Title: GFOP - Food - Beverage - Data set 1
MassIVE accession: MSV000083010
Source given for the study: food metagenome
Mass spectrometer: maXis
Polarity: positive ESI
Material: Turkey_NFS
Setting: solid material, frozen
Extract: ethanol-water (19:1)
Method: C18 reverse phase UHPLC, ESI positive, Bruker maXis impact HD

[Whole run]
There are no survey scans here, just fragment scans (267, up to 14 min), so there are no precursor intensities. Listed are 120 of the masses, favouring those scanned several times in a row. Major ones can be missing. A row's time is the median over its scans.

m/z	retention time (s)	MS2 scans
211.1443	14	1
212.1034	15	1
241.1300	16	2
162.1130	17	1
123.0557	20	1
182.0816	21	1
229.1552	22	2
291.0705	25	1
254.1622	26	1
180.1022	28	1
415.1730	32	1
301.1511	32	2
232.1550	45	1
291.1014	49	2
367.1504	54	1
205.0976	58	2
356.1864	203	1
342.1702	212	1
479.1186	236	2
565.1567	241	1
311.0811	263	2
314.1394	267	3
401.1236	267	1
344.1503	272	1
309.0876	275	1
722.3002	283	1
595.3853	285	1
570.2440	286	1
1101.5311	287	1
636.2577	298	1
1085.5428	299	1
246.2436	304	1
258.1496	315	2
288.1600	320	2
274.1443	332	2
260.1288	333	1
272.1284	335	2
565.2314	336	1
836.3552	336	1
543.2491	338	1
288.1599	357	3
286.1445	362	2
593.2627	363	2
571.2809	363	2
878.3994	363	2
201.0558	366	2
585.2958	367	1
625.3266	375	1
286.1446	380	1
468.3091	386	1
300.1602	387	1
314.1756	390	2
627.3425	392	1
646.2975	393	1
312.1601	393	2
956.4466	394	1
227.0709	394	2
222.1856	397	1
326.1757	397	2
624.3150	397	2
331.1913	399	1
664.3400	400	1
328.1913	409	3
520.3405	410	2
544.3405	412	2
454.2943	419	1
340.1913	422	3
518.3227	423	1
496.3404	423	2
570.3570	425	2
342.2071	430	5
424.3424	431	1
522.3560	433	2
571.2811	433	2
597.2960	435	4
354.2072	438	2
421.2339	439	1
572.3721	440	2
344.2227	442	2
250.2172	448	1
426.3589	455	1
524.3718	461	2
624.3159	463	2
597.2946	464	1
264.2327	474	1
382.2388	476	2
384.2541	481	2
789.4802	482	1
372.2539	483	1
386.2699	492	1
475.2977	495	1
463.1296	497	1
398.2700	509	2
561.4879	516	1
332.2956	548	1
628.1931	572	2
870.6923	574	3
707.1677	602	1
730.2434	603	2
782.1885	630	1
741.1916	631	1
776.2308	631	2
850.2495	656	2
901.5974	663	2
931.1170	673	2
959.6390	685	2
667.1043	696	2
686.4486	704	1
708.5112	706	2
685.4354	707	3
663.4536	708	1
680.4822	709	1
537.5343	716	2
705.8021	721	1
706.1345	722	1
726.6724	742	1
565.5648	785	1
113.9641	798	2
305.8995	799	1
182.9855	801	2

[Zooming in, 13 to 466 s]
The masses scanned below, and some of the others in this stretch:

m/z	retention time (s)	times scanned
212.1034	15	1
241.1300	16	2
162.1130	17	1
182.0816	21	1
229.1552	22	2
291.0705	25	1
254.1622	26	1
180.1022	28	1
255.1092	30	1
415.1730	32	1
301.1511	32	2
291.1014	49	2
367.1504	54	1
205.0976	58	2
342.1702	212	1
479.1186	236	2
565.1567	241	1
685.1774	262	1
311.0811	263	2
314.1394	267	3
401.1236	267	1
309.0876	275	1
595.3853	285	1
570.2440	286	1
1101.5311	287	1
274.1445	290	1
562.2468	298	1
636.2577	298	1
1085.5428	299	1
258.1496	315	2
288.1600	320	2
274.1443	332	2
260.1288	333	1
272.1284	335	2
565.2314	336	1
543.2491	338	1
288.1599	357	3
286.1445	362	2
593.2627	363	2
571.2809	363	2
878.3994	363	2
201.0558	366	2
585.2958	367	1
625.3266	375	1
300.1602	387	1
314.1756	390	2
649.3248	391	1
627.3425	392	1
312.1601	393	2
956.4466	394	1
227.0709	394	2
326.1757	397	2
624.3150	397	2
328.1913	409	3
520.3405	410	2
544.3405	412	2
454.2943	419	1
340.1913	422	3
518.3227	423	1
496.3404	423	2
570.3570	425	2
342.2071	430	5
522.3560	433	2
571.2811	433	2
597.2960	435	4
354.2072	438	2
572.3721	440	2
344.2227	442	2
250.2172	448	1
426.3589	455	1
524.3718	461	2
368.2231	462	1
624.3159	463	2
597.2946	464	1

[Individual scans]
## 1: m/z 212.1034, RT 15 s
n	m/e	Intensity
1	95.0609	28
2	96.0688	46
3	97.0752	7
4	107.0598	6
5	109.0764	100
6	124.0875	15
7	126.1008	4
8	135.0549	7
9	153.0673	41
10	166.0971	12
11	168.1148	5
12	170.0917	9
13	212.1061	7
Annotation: [M+H]+ of C9H13N3O3, probably N-Acetyl-3-methylhistidine, CC(=O)NC(Cc1cncn1C)C(=O)O. (p = 0.73). Class: Carboxylic acids and derivatives. This scan alone may not settle the call.
Assigned peaks:
- 212.1061 C9H14N3O3+ (precursor)
- 166.0971 C8H12N3O+
- 153.0673 C7H9N2O2+ from *C(Cc1cncn1C)C(=O)O
- 135.0549 C7H7N2O+
- 124.0875 C6H10N3+
- 109.0764 C6H9N2+
- 107.0598 C6H7N2+
- 95.0609 C5H7N2+ from *Cc1cncn1C
Structure candidates for C9H13N3O3 [M+H]+, most likely first:
- N-Acetyl-3-methylhistidine, CC(=O)NC(Cc1cncn1C)C(=O)O 0.73
- not listed 0.27

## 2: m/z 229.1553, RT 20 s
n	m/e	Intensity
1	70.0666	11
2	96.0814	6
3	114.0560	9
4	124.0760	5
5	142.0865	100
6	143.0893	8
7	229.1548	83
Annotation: [M]+ of C11H21N2O3; best candidate, uncertain: Tmap, CC(C(=O)N1CCCC1C(=O)[O-])[N+](C)(C)C. (p = 0.69).
Assigned peaks:
- 229.1548 C11H21N2O3+ (precursor)
- 142.0865 C7H12NO2+
- 124.0760 C7H10NO+
- 114.0560 C5H8NO2+
- 96.0814 C6H10N+
Structure candidates, most likely first:
- Tmap, CC(C(=O)N1CCCC1C(=O)[O-])[N+](C)(C)C as [M]+ 0.69
- C[N+](C)(C)CCC(=O)N1CCCC1C(=O)O as [M]+ (in silico) 0.03
- not listed 0.28

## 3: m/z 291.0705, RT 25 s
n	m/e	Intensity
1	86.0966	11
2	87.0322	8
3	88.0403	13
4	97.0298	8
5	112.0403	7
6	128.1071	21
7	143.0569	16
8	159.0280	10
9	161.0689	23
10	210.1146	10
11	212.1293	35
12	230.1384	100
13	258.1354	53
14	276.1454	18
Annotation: Ion formula C10H12N4NaO5+; adduct and structure open. Much of the strong signal is not assigned to this ion.

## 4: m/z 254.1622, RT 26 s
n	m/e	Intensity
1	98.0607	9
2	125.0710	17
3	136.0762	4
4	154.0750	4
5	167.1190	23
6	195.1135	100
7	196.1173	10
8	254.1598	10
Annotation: [M+H]+ of C11H19N5O2; a weak lead is Verpacamide A, NC(N)=NCCCC1NC(=O)C2CCCN2C1=O or something close to it. (p = 0.68). Class: Carboxylic acids and derivatives.
Assigned peaks:
- 254.1598 C11H20N5O2+ (precursor)
- 195.1135 C10H15N2O2+
- 167.1190 C9H15N2O+
- 136.0762 C8H10NO+
- 125.0710 C6H9N2O+
- 98.0607 C5H8NO+

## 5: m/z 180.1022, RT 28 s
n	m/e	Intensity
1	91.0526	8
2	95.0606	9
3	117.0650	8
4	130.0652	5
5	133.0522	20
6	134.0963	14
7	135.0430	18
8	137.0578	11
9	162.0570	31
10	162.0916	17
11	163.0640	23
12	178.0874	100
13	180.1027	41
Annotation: Likely formula C10H13NO2 ([M+H]+, ion C10H14NO2+).

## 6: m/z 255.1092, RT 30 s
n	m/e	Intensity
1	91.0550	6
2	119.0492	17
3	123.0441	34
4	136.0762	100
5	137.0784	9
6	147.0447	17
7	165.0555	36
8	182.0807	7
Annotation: Candidate ion formulas, none certain: C10H15N4O4+, score 0.87. If right, neutral C10H14N4O4, [M+H]+. Assuming C10H15N4O4+: fragment formulas: 136.0762 C8H10NO+, 123.0441 C7H7O2+, 119.0492 C8H7O+, 91.0550 C7H7+.

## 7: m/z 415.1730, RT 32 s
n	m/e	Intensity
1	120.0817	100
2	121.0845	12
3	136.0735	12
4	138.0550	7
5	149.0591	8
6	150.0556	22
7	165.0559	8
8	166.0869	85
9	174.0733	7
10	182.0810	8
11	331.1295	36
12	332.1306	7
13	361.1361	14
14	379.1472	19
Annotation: Fragments with one fitting formula: 166.0869 C9H12NO2+, 138.0550 C7H8NO2+.

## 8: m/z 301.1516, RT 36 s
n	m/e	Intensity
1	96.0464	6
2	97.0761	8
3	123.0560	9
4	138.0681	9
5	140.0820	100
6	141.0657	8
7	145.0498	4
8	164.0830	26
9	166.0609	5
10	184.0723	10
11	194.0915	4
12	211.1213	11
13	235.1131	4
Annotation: Tentative composition C12H21N4O5+. (p = 0.54).
Assigned peaks:
- 211.1213 C11H17NO3+•
- 166.0609 C7H8N3O2+
- 164.0830 C8H10N3O+
- 145.0498 C6H9O4+
- 141.0657 C6H9N2O2+
- 140.0820 C6H10N3O+
- 123.0560 C6H7N2O+
- 97.0761 C5H9N2+

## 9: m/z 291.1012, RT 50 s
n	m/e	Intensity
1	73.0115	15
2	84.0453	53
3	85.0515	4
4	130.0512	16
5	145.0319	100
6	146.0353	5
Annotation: [M+H]+ of C11H18N2O5S, probably Glutamyl-S-allylcysteine, C=CCSCC(NC(=O)CCC(N)C(=O)O)C(=O)O. (p = 0.83).
Assigned peaks:
- 145.0319 C6H9O2S+ from *C(CSCC=C)C(=O)O
- 130.0512 C5H8NO3+ from *C(=O)CCC(N)C(=O)O
- 84.0453 C4H6NO+
- 73.0115 C3H5S+
Structure candidates for C11H18N2O5S [M+H]+, most likely first:
- Glutamyl-S-allylcysteine, C=CCSCC(NC(=O)CCC(N)C(=O)O)C(=O)O 0.83
- not listed 0.17

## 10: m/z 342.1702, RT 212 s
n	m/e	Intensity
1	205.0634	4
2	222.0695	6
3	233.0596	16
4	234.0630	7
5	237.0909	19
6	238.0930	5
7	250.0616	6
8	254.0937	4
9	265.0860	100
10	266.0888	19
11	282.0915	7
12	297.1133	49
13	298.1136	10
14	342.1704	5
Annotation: Ion formula C20H24NO4+; adduct and structure open. This scan alone may not settle the call. (p = 0.95).
Assigned peaks:
- 342.1704 C20H24NO4+ (precursor)
- 297.1133 C18H17O4+
- 265.0860 C17H13O3+
- 237.0909 C16H13O2+

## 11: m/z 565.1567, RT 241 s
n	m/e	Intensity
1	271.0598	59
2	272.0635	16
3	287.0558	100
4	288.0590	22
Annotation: [M+H]+ of C26H28O14; a weak lead is Apiin, O=c1cc(-c2ccc(O)cc2)oc2cc(OC3OC(CO)C(O)C(O)C3OC3OCC(O)(CO)C3O)cc(O)c12 or something close to it. (p = 0.60).
Assigned peaks:
- 287.0558 C15H11O6+
Structure candidates for C26H28O14 [M+H]+, most likely first:
- Apiin, O=c1cc(-c2ccc(O)cc2)oc2cc(OC3OC(CO)C(O)C(O)C3OC3OCC(O)(CO)C3O)cc(O)c12 0.48
- not listed 0.52

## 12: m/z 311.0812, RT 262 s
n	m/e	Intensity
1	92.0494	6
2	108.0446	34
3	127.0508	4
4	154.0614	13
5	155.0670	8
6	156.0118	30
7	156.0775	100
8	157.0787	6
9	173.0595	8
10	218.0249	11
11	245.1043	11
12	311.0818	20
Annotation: [M+H]+ of C12H14N4O4S, probably Sulfadimethoxine, COc1cc(NS(=O)(=O)c2ccc(N)cc2)nc(OC)n1. (p = 0.79). Class: Benzene and substituted derivatives.
Assigned peaks:
- 311.0818 C12H15N4O4S+ (precursor)
- 245.1043 C12H13N4O2+
- 156.0775 C6H10N3O2+ from *Nc1cc(OC)nc(OC)n1
- 156.0118 C6H6NO2S+ from *S(=O)(=O)c1ccc(N)cc1
- 154.0614 C6H8N3O2+ from *Nc1cc(OC)nc(OC)n1
- 127.0508 C5H7N2O2+
- 108.0446 C6H6NO+
- 92.0494 C6H6N+ from *c1ccc(N)cc1
Structure candidates for C12H14N4O4S [M+H]+, most likely first:
- Sulfadimethoxine, COc1cc(NS(=O)(=O)c2ccc(N)cc2)nc(OC)n1 0.79
- sulphamoprine, COc1cc(OC)nc(NS(=O)(=O)c2ccc(N)cc2)n1 0.09
- Sulfadoxine, COc1ncnc(NS(=O)(=O)c2ccc(N)cc2)c1OC 0.05
- not listed 0.07

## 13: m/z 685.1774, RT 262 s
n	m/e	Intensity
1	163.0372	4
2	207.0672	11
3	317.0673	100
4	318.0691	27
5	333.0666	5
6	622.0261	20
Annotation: Likely formula C33H32O16 ([M+H]+, ion C33H33O16+). (p = 0.83). Class: Flavonoids.
Assigned peaks:
- 333.0666 C9H17O13+
- 317.0673 C16H13O7+

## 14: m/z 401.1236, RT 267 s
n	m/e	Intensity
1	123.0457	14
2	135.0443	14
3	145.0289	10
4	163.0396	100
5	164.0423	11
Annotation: Tentative composition C21H21O8+. This scan alone may not settle the call. (p = 0.73).
Assigned peaks:
- 163.0396 C9H7O3+
- 145.0289 C9H5O2+
- 135.0443 C8H7O2+

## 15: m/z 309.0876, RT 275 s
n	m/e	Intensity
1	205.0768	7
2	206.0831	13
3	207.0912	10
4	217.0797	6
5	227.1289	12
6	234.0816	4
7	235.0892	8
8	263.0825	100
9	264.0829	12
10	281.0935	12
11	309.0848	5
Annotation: Tentative composition C17H13N2O4+. The call may need more than this one scan. (p = 0.83).
Assigned peaks:
- 309.0848 C17H13N2O4+ (precursor)
- 281.0935 C16H13N2O3+
- 263.0825 C16H11N2O2+
- 205.0768 C14H9N2+
Structure candidates for C17H12N2O4 [M+H]+, most likely first:
- Flazin, O=C(O)c1cc2c([nH]c3ccccc32)c(-c2ccc(CO)o2)n1 0.31
- Chaetominedione, O=c1[nH]c(=O)c(-c2ccc(CO)o2)c2[nH]c3ccccc3cc1-2 0.06
- O=C(O)CN1C(=O)c2ccccc2N2C(=O)c3ccccc3C12 0.03
- not listed 0.60

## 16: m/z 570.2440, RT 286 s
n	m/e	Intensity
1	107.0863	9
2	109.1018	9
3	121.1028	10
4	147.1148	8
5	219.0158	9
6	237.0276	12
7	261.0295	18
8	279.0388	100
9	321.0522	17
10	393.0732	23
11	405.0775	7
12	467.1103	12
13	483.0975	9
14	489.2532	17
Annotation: Fragments with one fitting formula: 109.1018 C8H13+, 107.0863 C8H11+.

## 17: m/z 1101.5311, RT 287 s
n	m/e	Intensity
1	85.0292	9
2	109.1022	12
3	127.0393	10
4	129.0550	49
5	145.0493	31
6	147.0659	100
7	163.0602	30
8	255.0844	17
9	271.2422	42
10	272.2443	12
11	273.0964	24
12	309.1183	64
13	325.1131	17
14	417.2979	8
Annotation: Likely formula C50H84O26 ([M+H]+, ion C50H85O26+). (p = 0.98). Class: Prenol lipids.
Assigned peaks:
- 325.1131 C12H21O10+
- 309.1183 C12H21O9+
- 271.2422 C20H31+
- 163.0602 C6H11O5+
- 147.0659 C6H11O4+
- 145.0493 C6H9O4+
- 129.0550 C6H9O3+
- 127.0393 C6H7O3+
- 109.1022 C8H13+
- 85.0292 C4H5O2+
Structure candidates for C50H84O26 [M+H]+, most likely first:
- C=CC(C)(CCC=C(C)CCC=C(C)CCC=C(C)COC1OC(COC2OC(C)C(O)C(O)C2O)C(O)C(O)C1OC1OC(CO)C(O)C(O)C1O)OC1OC(CO)C(O)C(O)C1OC1OC(CO)C(O)C(O)C1O 0.20
- Capsianoside III, C=CC(C)(CCC=C(C)CCC=C(C)CCC=C(C)COC1OC(CO)C(O)C(O)C1OC1OC(COC2OC(C)C(O)C(O)C2O)C(O)C(O)C1O)OC1OC(CO)C(O)C(O)C1OC1OC(CO)C(O)C(O)C1O 0.17
- C=CC(C)(CCC=C(C)CCC=C(C)CCC=C(C)COC1OC(COC2OC(C)C(O)C(O)C2O)C(O)C(O)C1OC1OC(CO)C(O)C(O)C1O)OC1OC(CO)C(OC2OC(CO)C(O)C(O)C2O)C(O)C1O 0.05
- C=CC(C)(CCC=C(C)CCC=C(C)C(O)CC=C(C)COC1OC(COC2OC(C)C(O)C(O)C2O)C(OC2OC(C)C(O)C(O)C2O)C(O)C1O)OC1OC(CO)C(O)C(O)C1OC1OC(CO)C(O)C(O)C1O 0.04
- not listed 0.54

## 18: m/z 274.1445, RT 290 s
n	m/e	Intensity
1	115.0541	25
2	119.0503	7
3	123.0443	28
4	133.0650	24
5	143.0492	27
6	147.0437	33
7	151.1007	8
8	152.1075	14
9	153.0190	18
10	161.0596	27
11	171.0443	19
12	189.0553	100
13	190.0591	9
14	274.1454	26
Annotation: [M+H]+ of C16H19NO3; best candidate, uncertain: O=C(C=CC=Cc1ccc(O)c(O)c1)N1CCCCC1. (p = 0.65).
Assigned peaks:
- 274.1454 C16H20NO3+ (precursor)
- 189.0553 C11H9O3+
- 171.0443 C11H7O2+
- 161.0596 C10H9O2+
- 152.1075 C9H14NO+
- 147.0437 C9H7O2+
- 143.0492 C10H7O+
- 133.0650 C9H9O+
- 123.0443 C7H7O2+
- 119.0503 C8H7O+
- 115.0541 C9H7+
Structure candidates for C16H19NO3 [M+H]+, most likely first:
- O=C(C=CC=Cc1ccc(O)c(O)c1)N1CCCCC1 0.65
- O=C(C=CC=Cc1cccc(O)c1O)N1CCCCC1 (in silico) 0.03
- not listed 0.32

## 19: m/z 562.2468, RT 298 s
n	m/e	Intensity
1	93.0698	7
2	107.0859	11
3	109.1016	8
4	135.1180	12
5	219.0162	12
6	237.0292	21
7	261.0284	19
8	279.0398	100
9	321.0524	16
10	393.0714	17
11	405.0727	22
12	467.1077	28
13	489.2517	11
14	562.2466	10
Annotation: Fragments with one fitting formula: 109.1016 C8H13+, 107.0859 C8H11+, 93.0698 C7H9+.

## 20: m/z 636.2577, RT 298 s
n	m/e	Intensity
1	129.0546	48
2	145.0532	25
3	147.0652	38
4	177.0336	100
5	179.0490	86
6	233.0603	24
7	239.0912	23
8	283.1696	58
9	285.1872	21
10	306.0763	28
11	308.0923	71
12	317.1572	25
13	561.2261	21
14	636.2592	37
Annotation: Precursor loses C2H5NO2 to 561.2261. Fragments with one fitting formula: 129.0546 C6H9O3+.

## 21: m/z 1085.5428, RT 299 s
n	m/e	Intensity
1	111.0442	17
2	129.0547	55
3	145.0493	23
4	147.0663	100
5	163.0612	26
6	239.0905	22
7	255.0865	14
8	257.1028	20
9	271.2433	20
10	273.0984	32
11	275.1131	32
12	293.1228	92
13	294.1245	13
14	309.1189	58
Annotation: [M+H]+ of C50H84O25; probably Capsianoside ii, C=CC(C)(CCC=C(C)CCC=C(C)CCC=C(C)COC1OC(C)C(O)C(OC2OC(COC3OC(C)C(O)C(O)C3O)C(O)C(O)C2O)C1O)OC1OC(CO)C(O)C(O)C1OC1OC(CO)C(O)C(O)C1O or a near isomer. (p = 0.75). Class: Prenol lipids.
Assigned peaks:
- 309.1189 C12H21O9+
- 275.1131 C12H19O7+
- 273.0984 C12H17O7+
- 271.2433 C20H31+
- 257.1028 C12H17O6+
- 255.0865 C12H15O6+
- 163.0612 C6H11O5+
- 147.0663 C6H11O4+
- 145.0493 C6H9O4+
- 129.0547 C6H9O3+
- 111.0442 C6H7O2+

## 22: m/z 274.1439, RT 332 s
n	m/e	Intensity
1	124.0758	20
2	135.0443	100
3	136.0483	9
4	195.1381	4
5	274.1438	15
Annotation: [M+H]+ of C16H19NO3, probably Piperamide-C5:1, O=C(C=CCCc1ccc2c(c1)OCO2)N1CCCC1. (p = 0.71). Class: Benzodioxoles.
Assigned peaks:
- 274.1438 C16H20NO3+ (precursor)
- 135.0443 C8H7O2+ methylenedioxybenzyl or methoxybenzoyl
- 124.0758 C7H10NO+ from *C=CC(=O)N1CCCC1
Structure candidates for C16H19NO3 [M+H]+, most likely first:
- Piperamide-C5:1, O=C(C=CCCc1ccc2c(c1)OCO2)N1CCCC1 0.71
- not listed 0.29

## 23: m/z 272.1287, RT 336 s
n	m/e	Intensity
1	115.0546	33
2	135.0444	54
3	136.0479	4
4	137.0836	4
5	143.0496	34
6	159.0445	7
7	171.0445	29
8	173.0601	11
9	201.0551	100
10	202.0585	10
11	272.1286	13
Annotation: Level 2: Piperyline | C16H17NO3 | [M+H]+ | C(=CC=CC(=O)N1CCCC1)c1ccc2c(c1)OCO2.
Assigned peaks:
- 272.1286 C16H18NO3+ (precursor)
- 201.0551 C12H9O3+ from *C(=O)C=CC=Cc1ccc2c(c1)OCO2
- 173.0601 C11H9O2+ from *C=CC=Cc1ccc2c(c1)OCO2
- 171.0445 C11H7O2+
- 159.0445 C10H7O2+
- 143.0496 C10H7O+
- 135.0444 C8H7O2+
- 115.0546 C9H7+

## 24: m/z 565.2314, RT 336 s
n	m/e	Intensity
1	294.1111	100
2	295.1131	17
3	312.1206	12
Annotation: Elutes with scan 23, and together they fit one molecule, C16H17NO3, as [M+H]+ there and [2M+Na]+ here. That would make the ion C32H34N2NaO6+.
Assigned peaks:
- 312.1206 C16H19NNaO4+
- 294.1111 C16H17NNaO3+

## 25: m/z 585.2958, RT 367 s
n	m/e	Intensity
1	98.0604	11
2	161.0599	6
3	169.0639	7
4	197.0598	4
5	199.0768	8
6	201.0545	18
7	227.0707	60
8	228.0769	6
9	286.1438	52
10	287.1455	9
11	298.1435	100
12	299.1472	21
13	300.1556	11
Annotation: Ion formula C35H41N2O6+; adduct and structure open. (p = 0.93). Class: Benzodioxoles.
Assigned peaks:
- 286.1438 C17H20NO3+
- 227.0707 C14H11O3+
- 201.0545 C12H9O3+
- 199.0768 C13H11O2+
- 197.0598 C13H9O2+
- 161.0599 C10H9O2+
- 98.0604 C5H8NO+

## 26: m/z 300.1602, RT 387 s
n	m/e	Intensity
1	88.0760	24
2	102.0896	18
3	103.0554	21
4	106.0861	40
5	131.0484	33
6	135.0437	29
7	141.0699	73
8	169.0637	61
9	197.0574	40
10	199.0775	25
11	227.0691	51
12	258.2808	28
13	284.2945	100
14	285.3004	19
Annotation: Ion formula C18H22NO3+; adduct and structure open.

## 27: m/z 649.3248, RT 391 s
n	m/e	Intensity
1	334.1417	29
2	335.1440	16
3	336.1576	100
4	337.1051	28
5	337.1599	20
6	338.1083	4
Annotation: Tentative composition C38H46N2NaO6+. (p = 0.83).
Assigned peaks:
- 337.1051 C18H18NaO5+
- 336.1576 C19H23NNaO3+
- 335.1440 C25H19O+
- 334.1417 C19H21NNaO3+

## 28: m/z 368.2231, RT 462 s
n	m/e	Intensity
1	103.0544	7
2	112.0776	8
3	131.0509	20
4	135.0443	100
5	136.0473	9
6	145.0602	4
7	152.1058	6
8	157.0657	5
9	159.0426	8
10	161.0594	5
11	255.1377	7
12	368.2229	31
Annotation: Candidate ion formulas, none certain: C23H30NO3+, score 0.72. If right, neutral C23H29NO3, [M+H]+. Assuming C23H30NO3+: peaks explained: 161.0594 C10H9O2+, 157.0657 C11H9O+, 135.0443 C8H7O2+, 103.0544 C8H7+.

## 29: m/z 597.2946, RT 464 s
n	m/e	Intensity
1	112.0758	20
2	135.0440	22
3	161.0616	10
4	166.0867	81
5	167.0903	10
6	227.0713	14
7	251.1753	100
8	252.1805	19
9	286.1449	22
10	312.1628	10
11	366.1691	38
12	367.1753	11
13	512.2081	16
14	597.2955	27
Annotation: Likely formula C36H40N2O6 ([M+H]+, ion C36H41N2O6+). (p = 0.86). Class: Benzodioxoles.
Assigned peaks:
- 597.2955 C36H41N2O6+ (precursor)
- 512.2081 C31H30NO6+
- 286.1449 C17H20NO3+
- 251.1753 C14H23N2O2+
- 227.0713 C14H11O3+
- 166.0867 C9H12NO2+
- 135.0440 C8H7O2+
- 112.0758 C6H10NO+

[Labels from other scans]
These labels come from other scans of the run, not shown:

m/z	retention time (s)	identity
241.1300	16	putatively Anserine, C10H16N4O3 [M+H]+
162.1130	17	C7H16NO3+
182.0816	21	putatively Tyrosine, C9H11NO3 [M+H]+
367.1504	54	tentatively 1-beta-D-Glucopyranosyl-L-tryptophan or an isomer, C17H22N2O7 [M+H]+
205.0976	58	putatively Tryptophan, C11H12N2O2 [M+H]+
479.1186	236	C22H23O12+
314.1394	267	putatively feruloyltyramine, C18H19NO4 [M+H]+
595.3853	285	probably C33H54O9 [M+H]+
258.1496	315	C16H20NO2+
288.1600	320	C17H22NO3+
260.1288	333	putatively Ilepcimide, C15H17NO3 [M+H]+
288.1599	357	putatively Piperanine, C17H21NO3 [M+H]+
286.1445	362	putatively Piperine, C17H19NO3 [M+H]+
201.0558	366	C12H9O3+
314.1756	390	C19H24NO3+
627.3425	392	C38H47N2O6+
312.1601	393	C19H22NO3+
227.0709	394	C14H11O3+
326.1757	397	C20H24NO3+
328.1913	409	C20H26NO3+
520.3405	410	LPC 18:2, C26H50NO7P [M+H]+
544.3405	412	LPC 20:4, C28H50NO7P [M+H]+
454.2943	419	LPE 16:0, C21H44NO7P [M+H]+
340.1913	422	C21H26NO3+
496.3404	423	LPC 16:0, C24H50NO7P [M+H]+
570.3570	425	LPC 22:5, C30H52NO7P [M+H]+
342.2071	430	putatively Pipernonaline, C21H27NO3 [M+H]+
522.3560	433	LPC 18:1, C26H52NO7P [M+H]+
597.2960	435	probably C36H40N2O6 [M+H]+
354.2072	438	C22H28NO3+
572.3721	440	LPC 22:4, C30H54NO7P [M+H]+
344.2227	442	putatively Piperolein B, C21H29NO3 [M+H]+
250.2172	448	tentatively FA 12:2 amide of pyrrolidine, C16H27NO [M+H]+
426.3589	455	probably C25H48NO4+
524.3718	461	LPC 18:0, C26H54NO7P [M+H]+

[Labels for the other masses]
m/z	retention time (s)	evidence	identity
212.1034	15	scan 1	likely N-Acetyl-3-methylhistidine, C9H13N3O3 [M+H]+
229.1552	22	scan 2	tentatively Tmap, C11H21N2O3 [M]+
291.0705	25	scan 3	probably C10H12N4NaO5+ (the spectrum may be mixed)
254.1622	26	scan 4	tentatively Verpacamide A or an isomer, C11H19N5O2 [M+H]+
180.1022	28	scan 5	probably C10H13NO2 [M+H]+
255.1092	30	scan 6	no label
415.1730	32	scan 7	no label
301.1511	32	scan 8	tentatively C12H21N4O5+
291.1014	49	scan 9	likely Glutamyl-S-allylcysteine, C11H18N2O5S [M+H]+
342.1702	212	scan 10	probably C20H24NO4+
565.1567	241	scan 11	tentatively Apiin or an isomer, C26H28O14 [M+H]+
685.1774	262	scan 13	probably C33H32O16 [M+H]+
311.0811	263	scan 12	likely Sulfadimethoxine, C12H14N4O4S [M+H]+, often an added standard
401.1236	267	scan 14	tentatively C21H21O8+
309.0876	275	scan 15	tentatively C17H13N2O4+
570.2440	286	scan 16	no label
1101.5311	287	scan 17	probably C50H84O26 [M+H]+
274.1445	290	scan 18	tentatively O=C(C=CC=Cc1ccc(O)c(O)c1)N1CCCCC1, C16H19NO3 [M+H]+
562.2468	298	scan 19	no label
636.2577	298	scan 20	no label
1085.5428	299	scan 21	likely Capsianoside ii or an isomer, C50H84O25 [M+H]+
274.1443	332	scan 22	likely Piperamide-C5:1, C16H19NO3 [M+H]+
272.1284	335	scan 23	putatively Piperyline, C16H17NO3 [M+H]+
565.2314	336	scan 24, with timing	probably [2M+Na]+ of the molecule that gives 272.1284 (putatively Piperyline)
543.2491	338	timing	probably [2M+H]+ of the molecule that gives 272.1284 (putatively Piperyline)
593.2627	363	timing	probably [2M+Na]+ of the molecule that gives 286.1445 (putatively Piperine)
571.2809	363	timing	probably [2M+H]+ of the molecule that gives 286.1445 (putatively Piperine)
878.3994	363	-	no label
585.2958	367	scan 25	C35H41N2O6+
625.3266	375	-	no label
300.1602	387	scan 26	probably C18H22NO3+
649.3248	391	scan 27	tentatively C38H46N2NaO6+
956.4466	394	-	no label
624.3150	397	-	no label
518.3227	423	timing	probably [M+Na]+ of the molecule that gives 496.3404 (LPC 16:0)
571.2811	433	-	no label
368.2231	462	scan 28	no label
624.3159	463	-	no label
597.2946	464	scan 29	probably C36H40N2O6 [M+H]+

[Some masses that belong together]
- At 335 s, 3 masses probably come from one molecule, putatively Piperyline (C16H17NO3): 272.1284 [M+H]+, 543.2491 [2M+H]+ and 565.2314 [2M+Na]+.
- At 362 s, 3 masses probably come from one molecule, putatively Piperine (C17H19NO3): 286.1445 [M+H]+, 571.2809 [2M+H]+ and 593.2627 [2M+Na]+.
- At 423 s, 2 masses probably come from one molecule, LPC 16:0 (C24H50NO7P): 496.3404 [M+H]+ and 518.3227 [M+Na]+.